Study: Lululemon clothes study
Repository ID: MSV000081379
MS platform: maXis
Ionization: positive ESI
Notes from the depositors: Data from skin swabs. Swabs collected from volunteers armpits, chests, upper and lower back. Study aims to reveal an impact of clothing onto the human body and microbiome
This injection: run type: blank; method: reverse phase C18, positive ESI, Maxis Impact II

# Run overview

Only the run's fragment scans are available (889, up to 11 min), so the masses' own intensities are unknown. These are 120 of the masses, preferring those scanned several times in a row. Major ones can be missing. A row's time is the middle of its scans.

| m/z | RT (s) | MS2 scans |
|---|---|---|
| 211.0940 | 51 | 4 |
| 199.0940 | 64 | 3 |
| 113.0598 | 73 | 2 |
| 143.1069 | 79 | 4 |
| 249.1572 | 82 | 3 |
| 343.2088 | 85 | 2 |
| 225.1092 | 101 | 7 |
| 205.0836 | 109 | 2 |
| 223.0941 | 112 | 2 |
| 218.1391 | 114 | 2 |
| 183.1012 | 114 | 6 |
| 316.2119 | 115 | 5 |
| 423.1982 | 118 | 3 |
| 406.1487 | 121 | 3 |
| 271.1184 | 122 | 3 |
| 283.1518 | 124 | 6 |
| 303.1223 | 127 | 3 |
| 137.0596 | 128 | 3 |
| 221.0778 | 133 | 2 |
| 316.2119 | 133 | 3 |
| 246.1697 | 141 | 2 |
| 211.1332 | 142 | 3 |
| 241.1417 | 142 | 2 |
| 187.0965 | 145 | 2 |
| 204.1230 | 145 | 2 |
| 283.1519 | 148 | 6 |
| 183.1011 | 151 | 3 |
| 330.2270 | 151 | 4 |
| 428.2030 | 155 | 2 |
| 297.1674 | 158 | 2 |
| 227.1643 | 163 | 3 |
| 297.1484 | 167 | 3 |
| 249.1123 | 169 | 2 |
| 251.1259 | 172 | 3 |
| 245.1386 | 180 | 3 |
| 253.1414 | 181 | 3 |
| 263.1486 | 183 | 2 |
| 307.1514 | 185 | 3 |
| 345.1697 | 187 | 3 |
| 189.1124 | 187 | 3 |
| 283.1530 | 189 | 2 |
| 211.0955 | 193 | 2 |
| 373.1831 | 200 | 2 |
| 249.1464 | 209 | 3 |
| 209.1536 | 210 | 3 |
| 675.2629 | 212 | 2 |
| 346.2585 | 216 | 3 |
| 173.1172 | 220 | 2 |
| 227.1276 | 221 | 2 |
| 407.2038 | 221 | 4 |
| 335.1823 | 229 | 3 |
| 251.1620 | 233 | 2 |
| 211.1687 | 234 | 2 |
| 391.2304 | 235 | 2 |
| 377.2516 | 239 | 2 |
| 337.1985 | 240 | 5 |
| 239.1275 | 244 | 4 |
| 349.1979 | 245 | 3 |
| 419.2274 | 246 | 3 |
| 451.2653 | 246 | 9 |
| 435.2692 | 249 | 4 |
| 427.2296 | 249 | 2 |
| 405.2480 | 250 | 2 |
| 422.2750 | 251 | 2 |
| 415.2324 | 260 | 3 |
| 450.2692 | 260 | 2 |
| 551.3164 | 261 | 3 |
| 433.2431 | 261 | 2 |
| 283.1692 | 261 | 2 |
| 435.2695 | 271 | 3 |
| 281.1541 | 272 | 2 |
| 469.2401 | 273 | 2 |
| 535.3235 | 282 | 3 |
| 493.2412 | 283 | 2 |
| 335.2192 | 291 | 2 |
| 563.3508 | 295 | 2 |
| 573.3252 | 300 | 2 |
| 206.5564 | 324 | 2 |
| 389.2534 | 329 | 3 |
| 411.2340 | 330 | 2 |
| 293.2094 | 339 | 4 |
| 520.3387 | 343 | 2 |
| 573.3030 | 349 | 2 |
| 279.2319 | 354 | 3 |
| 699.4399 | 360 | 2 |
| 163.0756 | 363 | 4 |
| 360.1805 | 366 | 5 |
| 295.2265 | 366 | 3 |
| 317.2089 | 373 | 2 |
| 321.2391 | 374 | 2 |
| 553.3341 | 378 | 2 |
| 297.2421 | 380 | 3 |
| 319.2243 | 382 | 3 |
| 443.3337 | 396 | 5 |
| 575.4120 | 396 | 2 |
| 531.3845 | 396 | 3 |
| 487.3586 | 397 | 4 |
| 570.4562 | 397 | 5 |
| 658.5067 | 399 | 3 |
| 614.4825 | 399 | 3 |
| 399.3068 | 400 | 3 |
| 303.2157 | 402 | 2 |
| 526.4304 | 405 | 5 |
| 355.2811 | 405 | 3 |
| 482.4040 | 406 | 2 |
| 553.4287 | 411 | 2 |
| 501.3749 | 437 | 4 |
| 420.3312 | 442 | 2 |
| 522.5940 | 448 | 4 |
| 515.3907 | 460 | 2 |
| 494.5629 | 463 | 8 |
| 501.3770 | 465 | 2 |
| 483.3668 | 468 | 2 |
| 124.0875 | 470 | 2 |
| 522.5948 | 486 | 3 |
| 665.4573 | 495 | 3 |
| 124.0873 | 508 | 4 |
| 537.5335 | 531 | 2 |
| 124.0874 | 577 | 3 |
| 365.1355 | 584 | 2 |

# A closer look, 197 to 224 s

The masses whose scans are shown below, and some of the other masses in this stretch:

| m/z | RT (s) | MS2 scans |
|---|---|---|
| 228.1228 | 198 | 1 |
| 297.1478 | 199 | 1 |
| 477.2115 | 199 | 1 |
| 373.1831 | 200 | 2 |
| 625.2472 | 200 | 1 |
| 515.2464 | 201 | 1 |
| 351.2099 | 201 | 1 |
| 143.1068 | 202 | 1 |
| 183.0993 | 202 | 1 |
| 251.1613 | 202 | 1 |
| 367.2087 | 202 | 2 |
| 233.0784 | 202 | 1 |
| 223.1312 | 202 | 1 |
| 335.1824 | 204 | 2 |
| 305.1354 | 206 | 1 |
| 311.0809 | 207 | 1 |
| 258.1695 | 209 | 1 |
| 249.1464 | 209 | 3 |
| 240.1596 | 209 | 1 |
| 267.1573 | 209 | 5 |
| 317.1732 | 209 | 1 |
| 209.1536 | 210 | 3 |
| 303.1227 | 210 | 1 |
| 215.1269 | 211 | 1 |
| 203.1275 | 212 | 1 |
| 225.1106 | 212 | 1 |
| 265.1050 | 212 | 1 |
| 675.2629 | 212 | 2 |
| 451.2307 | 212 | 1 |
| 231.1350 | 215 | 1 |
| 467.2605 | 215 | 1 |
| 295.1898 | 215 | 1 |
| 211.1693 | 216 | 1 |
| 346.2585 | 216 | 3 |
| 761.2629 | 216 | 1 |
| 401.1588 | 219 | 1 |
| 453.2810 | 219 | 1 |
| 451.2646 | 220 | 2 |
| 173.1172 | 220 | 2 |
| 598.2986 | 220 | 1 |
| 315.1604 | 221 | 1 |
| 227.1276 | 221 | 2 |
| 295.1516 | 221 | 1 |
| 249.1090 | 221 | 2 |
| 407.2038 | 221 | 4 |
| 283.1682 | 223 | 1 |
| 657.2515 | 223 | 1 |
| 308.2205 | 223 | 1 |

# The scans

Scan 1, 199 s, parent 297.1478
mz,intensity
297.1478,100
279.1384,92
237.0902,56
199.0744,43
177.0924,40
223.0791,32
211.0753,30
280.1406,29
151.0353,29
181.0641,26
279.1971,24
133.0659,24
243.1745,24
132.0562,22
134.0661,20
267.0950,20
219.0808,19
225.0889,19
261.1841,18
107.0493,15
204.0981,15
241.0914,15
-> Composition C19H21O3+; not identified further. Confidence 0.90.
Fragment ions:
- 297.1478: C19H21O3+ precursor
- 279.1384: C19H19O2+
- 237.0902: C16H13O2+
- 225.0889: C15H13O2+
- 219.0808: C16H11O+
- 211.0753: C14H11O2+
- 199.0744: C13H11O2+
- 181.0641: C13H9O+
- 177.0924: C11H13O2+
- 133.0659: C9H9O+
- 107.0493: C7H7O+
Chance of each structure for C19H20O3 [M+H]+:
- Cryptotanshinone, CC1COC2=C1C(=O)C(=O)c1c2ccc2c1CCCC2(C)C: 9%
- acerogenin E, O=C1CCCCc2ccc(O)c(c2)-c2cc(ccc2O)CC1: 6%
- acerogenin C, O=C1CCCCc2ccc(O)c(c2)Oc2ccc(cc2)CC1: 5%
- Sageone, CC1COC2=C1C(=O)c1ccc3c(c1C2=O)CCCC3(C)C: 4%
- CC1CC2=C(O1)c1ccc3c(c1C(=O)C2=O)CCCC3(C)C: 4%
- other: 72%

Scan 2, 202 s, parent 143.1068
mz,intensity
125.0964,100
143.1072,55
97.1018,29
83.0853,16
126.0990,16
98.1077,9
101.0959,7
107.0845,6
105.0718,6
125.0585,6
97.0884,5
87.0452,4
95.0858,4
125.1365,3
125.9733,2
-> Composition C8H15O2+; not identified further. Confidence 1.00.
Fragment ions:
- 143.1072: C8H15O2+ precursor
- 125.0964: C8H13O+
- 107.0845: C8H11+
- 101.0959: C6H13O+
- 97.1018: C7H13+
- 95.0858: C7H11+
- 87.0452: C4H7O2+
- 83.0853: C6H11+

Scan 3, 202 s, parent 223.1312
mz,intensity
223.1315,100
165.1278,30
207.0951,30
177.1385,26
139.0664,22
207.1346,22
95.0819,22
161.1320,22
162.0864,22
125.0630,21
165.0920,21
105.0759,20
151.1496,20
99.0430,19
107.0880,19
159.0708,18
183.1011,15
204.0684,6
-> Tentative composition C13H19O3+. May be an in-source fragment.

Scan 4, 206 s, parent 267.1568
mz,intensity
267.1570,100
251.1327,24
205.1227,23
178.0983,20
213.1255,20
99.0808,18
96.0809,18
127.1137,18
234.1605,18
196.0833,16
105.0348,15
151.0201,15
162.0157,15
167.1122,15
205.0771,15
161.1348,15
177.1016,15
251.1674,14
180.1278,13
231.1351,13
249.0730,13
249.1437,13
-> Tentative composition C15H23O4+. A better scan would help confirm this.

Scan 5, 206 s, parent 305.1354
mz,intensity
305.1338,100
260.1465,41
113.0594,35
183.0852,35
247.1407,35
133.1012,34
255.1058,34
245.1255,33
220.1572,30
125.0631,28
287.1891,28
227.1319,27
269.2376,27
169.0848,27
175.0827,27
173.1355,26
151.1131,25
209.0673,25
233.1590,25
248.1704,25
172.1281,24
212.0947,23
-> Tentative composition C15H22NaO5+. This ion alone may not settle the call. Much of the strong signal is not assigned to this ion.

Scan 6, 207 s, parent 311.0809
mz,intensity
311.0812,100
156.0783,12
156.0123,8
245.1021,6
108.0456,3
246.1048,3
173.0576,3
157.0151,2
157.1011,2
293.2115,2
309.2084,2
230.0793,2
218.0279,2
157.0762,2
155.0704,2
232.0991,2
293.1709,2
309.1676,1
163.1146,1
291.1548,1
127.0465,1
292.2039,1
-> Tentatively Sulfadimethoxine, COc1cc(NS(=O)(=O)c2ccc(N)cc2)nc(OC)n1 (C12H14N4O4S, [M+H]+). Confidence 0.56. Class: Benzene and substituted derivatives.
Fragment ions:
- 311.0812: C12H15N4O4S+ precursor
- 245.1021: C12H13N4O2+
- 218.0279: C11H8NO2S+
- 173.0576: C6H9N2O4+
- 157.0762: C10H9N2+
- 156.0123: C6H6NO2S+
- 155.0704: C8H11O3+
- 108.0456: C6H6NO+
Chance of each structure for C12H14N4O4S [M+H]+:
- Sulfadimethoxine, COc1cc(NS(=O)(=O)c2ccc(N)cc2)nc(OC)n1: 56%
- Sulfadoxine, COc1ncnc(NS(=O)(=O)c2ccc(N)cc2)c1OC: 20%
- sulphamoprine, COc1cc(OC)nc(NS(=O)(=O)c2ccc(N)cc2)n1: 9%
- other: 15%

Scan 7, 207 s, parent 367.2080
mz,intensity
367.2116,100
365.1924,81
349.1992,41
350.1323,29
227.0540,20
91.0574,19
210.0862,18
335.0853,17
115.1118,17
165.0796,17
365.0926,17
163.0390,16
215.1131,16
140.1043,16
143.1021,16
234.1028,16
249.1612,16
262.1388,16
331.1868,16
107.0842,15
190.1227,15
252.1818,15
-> Neutral losses: H2O to 349.1992, 2 H2O to 331.1868. Formula: undetermined. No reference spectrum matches.

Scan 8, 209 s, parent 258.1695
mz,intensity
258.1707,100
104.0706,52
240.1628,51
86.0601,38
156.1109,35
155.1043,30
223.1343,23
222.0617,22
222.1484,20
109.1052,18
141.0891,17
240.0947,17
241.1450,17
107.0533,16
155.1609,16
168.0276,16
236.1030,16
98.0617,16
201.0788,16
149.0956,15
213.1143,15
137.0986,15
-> Tentative composition C13H24NO4+.

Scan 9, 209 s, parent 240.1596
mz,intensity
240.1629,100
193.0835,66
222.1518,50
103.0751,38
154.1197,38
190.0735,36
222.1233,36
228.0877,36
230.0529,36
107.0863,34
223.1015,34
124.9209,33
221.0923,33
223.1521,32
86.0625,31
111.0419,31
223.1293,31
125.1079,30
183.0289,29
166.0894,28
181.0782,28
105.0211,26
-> Small ions: 107.0863 C8H11+. Formula: undetermined. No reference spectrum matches.

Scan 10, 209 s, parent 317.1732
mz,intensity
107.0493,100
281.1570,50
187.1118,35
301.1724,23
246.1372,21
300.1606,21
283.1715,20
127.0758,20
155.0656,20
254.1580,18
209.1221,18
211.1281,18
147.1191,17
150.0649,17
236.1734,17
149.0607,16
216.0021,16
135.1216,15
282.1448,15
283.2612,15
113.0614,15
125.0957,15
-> Tentative composition C19H25O4+. A better scan would help confirm this. Much of the strong signal is not assigned to this ion.

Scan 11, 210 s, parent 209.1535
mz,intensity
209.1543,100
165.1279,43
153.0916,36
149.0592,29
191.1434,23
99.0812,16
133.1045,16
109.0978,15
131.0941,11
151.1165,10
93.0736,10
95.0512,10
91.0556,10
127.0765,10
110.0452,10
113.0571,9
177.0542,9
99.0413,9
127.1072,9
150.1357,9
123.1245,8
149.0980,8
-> Composition C13H21O2+; not identified further.

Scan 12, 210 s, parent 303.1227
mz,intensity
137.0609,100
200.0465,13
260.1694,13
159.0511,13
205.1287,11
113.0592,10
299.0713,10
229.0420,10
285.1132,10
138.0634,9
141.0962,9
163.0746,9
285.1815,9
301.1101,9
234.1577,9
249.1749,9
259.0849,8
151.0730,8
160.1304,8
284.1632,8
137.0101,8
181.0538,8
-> Tentative composition C17H19O5+. Confidence 0.57.
Fragment ions:
- 285.1132: C17H17O4+
- 163.0746: C10H11O2+
- 137.0609: C8H9O2+
- 113.0592: C6H9O2+

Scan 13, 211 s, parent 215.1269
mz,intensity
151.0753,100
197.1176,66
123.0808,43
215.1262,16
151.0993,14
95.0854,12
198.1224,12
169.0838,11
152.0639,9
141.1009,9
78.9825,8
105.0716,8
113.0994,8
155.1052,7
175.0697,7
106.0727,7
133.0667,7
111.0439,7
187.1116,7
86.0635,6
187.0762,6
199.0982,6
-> Tentative composition C11H19O4+. Confidence 0.87.
Fragment ions:
- 215.1262: C11H19O4+ precursor
- 199.0982: C10H15O4+
- 197.1176: C11H17O3+
- 155.1052: C9H15O2+
- 151.0753: C9H11O2+
- 133.0667: C9H9O+
- 123.0808: C8H11O+
- 111.0439: C6H7O2+
- 105.0716: C8H9+
- 95.0854: C7H11+

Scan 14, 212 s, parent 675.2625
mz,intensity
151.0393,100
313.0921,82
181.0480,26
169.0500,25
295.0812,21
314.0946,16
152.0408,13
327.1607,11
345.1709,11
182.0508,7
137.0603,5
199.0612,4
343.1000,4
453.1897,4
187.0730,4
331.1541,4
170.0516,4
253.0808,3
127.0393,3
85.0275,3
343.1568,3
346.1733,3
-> [M+H]+ of C34H42O14; a weak lead is COc1cc(CC(CO)C(CO)Cc2ccc(OC3OC(COC(=O)c4ccc(O)c(OC)c4)C(O)C(O)C3O)c(OC)c2)ccc1O or something close to it. Confidence 0.57. Class: Lignan glycosides.
Fragment ions:
- 453.1897: C26H29O7+
- 345.1709: C20H25O5+
- 327.1607: C20H23O4+
- 313.0921: C14H17O8+
- 295.0812: C14H15O7+
- 199.0612: C9H11O5+
- 181.0480: C9H9O4+
- 169.0500: C8H9O4+
- 151.0393: C8H7O3+
- 137.0603: C8H9O2+

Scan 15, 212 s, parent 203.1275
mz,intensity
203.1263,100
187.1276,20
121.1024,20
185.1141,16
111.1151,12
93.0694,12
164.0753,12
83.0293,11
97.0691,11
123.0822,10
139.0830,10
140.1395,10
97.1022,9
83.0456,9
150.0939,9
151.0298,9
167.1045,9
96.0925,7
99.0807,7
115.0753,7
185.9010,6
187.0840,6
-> Composition C10H19O4+; not identified further.

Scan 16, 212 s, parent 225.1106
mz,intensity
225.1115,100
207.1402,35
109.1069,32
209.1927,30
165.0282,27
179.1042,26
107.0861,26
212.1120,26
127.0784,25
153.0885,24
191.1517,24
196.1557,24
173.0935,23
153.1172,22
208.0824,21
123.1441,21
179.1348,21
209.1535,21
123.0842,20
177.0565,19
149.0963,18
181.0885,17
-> Composition C10H18NaO4+; not identified further. This ion alone may not settle the call. Much of the strong signal is not assigned to this ion.

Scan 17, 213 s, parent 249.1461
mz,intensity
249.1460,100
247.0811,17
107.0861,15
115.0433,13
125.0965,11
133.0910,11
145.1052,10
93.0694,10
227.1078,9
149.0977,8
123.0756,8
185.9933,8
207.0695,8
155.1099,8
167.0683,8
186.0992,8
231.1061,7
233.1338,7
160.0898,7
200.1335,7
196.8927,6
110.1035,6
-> Tentative composition C13H22NaO3+. This ion alone may not settle the call.

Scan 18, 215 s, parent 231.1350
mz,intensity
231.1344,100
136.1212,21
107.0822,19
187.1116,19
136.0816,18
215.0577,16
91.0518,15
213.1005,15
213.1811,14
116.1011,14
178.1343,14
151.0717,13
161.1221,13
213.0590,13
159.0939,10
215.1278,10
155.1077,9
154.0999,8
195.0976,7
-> Tentative composition C13H20NaO2+. This ion alone may not settle the call.

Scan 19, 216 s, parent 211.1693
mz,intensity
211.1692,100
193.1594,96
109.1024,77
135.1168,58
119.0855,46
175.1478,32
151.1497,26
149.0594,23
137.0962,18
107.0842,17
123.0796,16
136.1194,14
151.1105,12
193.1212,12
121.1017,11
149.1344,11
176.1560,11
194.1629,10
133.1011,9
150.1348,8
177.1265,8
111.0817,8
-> Composition C13H23O2+; not identified further. Confidence 1.00.
Fragment ions:
- 211.1692: C13H23O2+ precursor
- 193.1594: C13H21O+
- 177.1265: C12H17O+
- 175.1478: C13H19+
- 151.1497: C11H19+
- 151.1105: C10H15O+
- 149.1344: C11H17+
- 137.0962: C9H13O+
- 135.1168: C10H15+
- 133.1011: C10H13+
- 123.0796: C8H11O+
- 121.1017: C9H13+
- 111.0817: C7H11O+
- 109.1024: C8H13+
- 107.0842: C8H11+

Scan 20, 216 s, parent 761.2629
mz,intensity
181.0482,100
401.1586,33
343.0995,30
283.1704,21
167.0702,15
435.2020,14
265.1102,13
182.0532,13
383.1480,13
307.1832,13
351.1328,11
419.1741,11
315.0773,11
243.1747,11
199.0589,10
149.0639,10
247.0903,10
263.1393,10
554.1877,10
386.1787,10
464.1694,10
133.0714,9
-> Tentative composition C37H45O17+. Confidence 0.52.
Fragment ions:
- 435.2020: C23H31O8+
- 383.1480: C22H23O6+
- 351.1328: C14H23O10+
- 283.1704: C19H23O2+
- 265.1102: C14H17O5+
- 243.1747: C17H23O+
- 199.0589: C9H11O5+
- 181.0482: C9H9O4+
- 167.0702: C9H11O3+

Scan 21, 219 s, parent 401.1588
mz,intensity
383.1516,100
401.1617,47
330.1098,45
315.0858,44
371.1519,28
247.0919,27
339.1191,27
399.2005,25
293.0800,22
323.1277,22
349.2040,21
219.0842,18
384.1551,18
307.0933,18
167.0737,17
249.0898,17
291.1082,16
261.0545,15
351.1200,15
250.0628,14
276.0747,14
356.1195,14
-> Tentative composition C22H25O7+. Confidence 0.80.
Fragment ions:
- 401.1617: C22H25O7+ precursor
- 383.1516: C22H23O6+
- 371.1519: C21H23O6+
- 351.1200: C21H19O5+
- 339.1191: C20H19O5+
- 323.1277: C20H19O4+
- 315.0858: C17H15O6+
- 307.0933: C19H15O4+
- 249.0898: C17H13O2+
- 219.0842: C9H15O6+

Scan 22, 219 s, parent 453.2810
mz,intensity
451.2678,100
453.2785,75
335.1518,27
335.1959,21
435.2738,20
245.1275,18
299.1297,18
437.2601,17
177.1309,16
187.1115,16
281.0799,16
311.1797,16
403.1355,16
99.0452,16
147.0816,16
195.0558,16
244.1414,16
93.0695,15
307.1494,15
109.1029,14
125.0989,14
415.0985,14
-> Neutral losses: H2O to 435.2738. Small ions: 109.1029 C8H13+. Formula: undetermined. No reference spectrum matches.

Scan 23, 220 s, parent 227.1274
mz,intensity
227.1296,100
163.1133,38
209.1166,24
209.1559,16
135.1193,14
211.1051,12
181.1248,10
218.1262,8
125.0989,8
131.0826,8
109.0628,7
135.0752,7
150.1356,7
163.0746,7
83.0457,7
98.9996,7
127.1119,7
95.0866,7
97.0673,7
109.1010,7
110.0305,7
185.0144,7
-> Composition C12H19O4+; not identified further.

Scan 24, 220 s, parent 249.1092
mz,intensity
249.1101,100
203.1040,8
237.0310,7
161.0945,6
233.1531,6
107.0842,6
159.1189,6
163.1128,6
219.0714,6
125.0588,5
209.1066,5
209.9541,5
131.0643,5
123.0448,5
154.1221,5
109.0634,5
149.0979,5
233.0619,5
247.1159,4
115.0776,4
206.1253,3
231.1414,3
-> Composition C12H18NaO4+; not identified further. This ion alone may not settle the call.

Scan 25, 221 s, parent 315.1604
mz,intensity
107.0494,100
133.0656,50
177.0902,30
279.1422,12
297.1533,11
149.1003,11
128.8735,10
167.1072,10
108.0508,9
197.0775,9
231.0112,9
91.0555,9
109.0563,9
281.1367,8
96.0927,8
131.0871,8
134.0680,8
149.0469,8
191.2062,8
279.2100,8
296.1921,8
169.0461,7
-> Likely formula C19H22O4 ([M+H]+, ion C19H23O4+). Confidence 0.77.
Fragment ions:
- 177.0902: C11H13O2+
- 167.1072: C10H15O2+
- 133.0656: C9H9O+
- 131.0871: C10H11+
- 107.0494: C7H7O+
- 91.0555: C7H7+

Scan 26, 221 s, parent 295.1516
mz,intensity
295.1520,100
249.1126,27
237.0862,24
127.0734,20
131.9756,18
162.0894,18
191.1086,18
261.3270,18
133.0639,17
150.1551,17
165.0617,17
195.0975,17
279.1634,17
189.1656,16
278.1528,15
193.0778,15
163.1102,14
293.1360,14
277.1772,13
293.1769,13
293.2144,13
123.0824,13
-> Tentative composition C16H23O5+. A better scan would help confirm this.

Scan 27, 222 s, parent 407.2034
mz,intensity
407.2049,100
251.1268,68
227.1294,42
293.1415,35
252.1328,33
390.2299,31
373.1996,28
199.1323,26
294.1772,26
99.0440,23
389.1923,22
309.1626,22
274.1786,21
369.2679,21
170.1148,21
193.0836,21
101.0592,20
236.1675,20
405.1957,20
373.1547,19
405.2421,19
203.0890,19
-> Tentative composition C20H32NaO7+. This spectrum alone may not be enough to confirm it. Confidence 0.62.
Fragment ions:
- 407.2049: C20H32NaO7+ precursor
- 389.1923: C20H30NaO6+
- 293.1415: C16H21O5+
- 227.1294: C12H19O4+
- 203.0890: C7H16NaO5+
- 193.0836: C9H14NaO3+
- 101.0592: C5H9O2+
- 99.0440: C5H7O2+

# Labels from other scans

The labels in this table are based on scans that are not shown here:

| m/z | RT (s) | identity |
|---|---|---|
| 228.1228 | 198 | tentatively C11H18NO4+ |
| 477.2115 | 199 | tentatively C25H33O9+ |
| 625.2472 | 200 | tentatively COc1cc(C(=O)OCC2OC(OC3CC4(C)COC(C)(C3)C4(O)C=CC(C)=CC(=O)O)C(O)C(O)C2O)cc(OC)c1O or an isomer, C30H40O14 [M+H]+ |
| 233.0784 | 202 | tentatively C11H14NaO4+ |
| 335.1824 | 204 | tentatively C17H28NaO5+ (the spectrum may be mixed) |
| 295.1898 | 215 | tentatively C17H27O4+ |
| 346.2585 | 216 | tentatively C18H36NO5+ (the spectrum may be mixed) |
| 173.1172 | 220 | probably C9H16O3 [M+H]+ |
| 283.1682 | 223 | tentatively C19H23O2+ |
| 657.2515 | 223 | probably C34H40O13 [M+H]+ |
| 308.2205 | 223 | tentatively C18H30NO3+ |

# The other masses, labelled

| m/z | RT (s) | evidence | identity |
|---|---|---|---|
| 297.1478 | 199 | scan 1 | C19H21O3+ |
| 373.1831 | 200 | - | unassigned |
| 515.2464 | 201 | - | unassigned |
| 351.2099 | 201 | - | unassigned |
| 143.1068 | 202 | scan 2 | C8H15O2+ |
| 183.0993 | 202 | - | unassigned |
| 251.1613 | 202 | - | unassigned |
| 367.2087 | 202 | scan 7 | unassigned |
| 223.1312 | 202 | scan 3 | tentatively C13H19O3+ |
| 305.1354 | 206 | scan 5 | tentatively C15H22NaO5+ (the spectrum may be mixed) |
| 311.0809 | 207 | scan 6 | tentatively Sulfadimethoxine, C12H14N4O4S [M+H]+, often an added standard |
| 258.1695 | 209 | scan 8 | tentatively C13H24NO4+ |
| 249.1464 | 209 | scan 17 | tentatively C13H22NaO3+ |
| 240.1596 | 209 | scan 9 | unassigned |
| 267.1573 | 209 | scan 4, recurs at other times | tentatively C15H23O4+ (perhaps background, or a peak's tail) |
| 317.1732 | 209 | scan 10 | tentatively C19H25O4+ (the spectrum may be mixed) |
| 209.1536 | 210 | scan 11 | probably C13H21O2+ |
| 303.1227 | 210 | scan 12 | tentatively C17H19O5+ |
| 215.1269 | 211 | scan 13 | tentatively C11H19O4+ |
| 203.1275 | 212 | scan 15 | probably C10H19O4+ |
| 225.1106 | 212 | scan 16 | probably C10H18NaO4+ (the spectrum may be mixed) |
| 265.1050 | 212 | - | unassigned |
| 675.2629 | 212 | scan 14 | tentatively COc1cc(CC(CO)C(CO)Cc2ccc(OC3OC(COC(=O)c4ccc(O)c(OC)c4)C(O)C(O)C3O)c(OC)c2)ccc1O or an isomer, C34H42O14 [M+H]+ |
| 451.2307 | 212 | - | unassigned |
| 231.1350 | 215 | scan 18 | tentatively C13H20NaO2+ |
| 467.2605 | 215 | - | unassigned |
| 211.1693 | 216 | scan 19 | C13H23O2+ |
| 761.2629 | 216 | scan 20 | tentatively C37H45O17+ |
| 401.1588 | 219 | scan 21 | tentatively C22H25O7+ |
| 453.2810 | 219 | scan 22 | unassigned |
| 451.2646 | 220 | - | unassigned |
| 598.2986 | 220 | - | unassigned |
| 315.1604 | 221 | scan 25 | probably C19H22O4 [M+H]+ |
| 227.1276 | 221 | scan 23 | probably C12H19O4+ |
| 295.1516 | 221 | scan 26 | tentatively C16H23O5+ |
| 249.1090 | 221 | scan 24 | probably C12H18NaO4+ |
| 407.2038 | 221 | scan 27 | tentatively C20H32NaO7+ |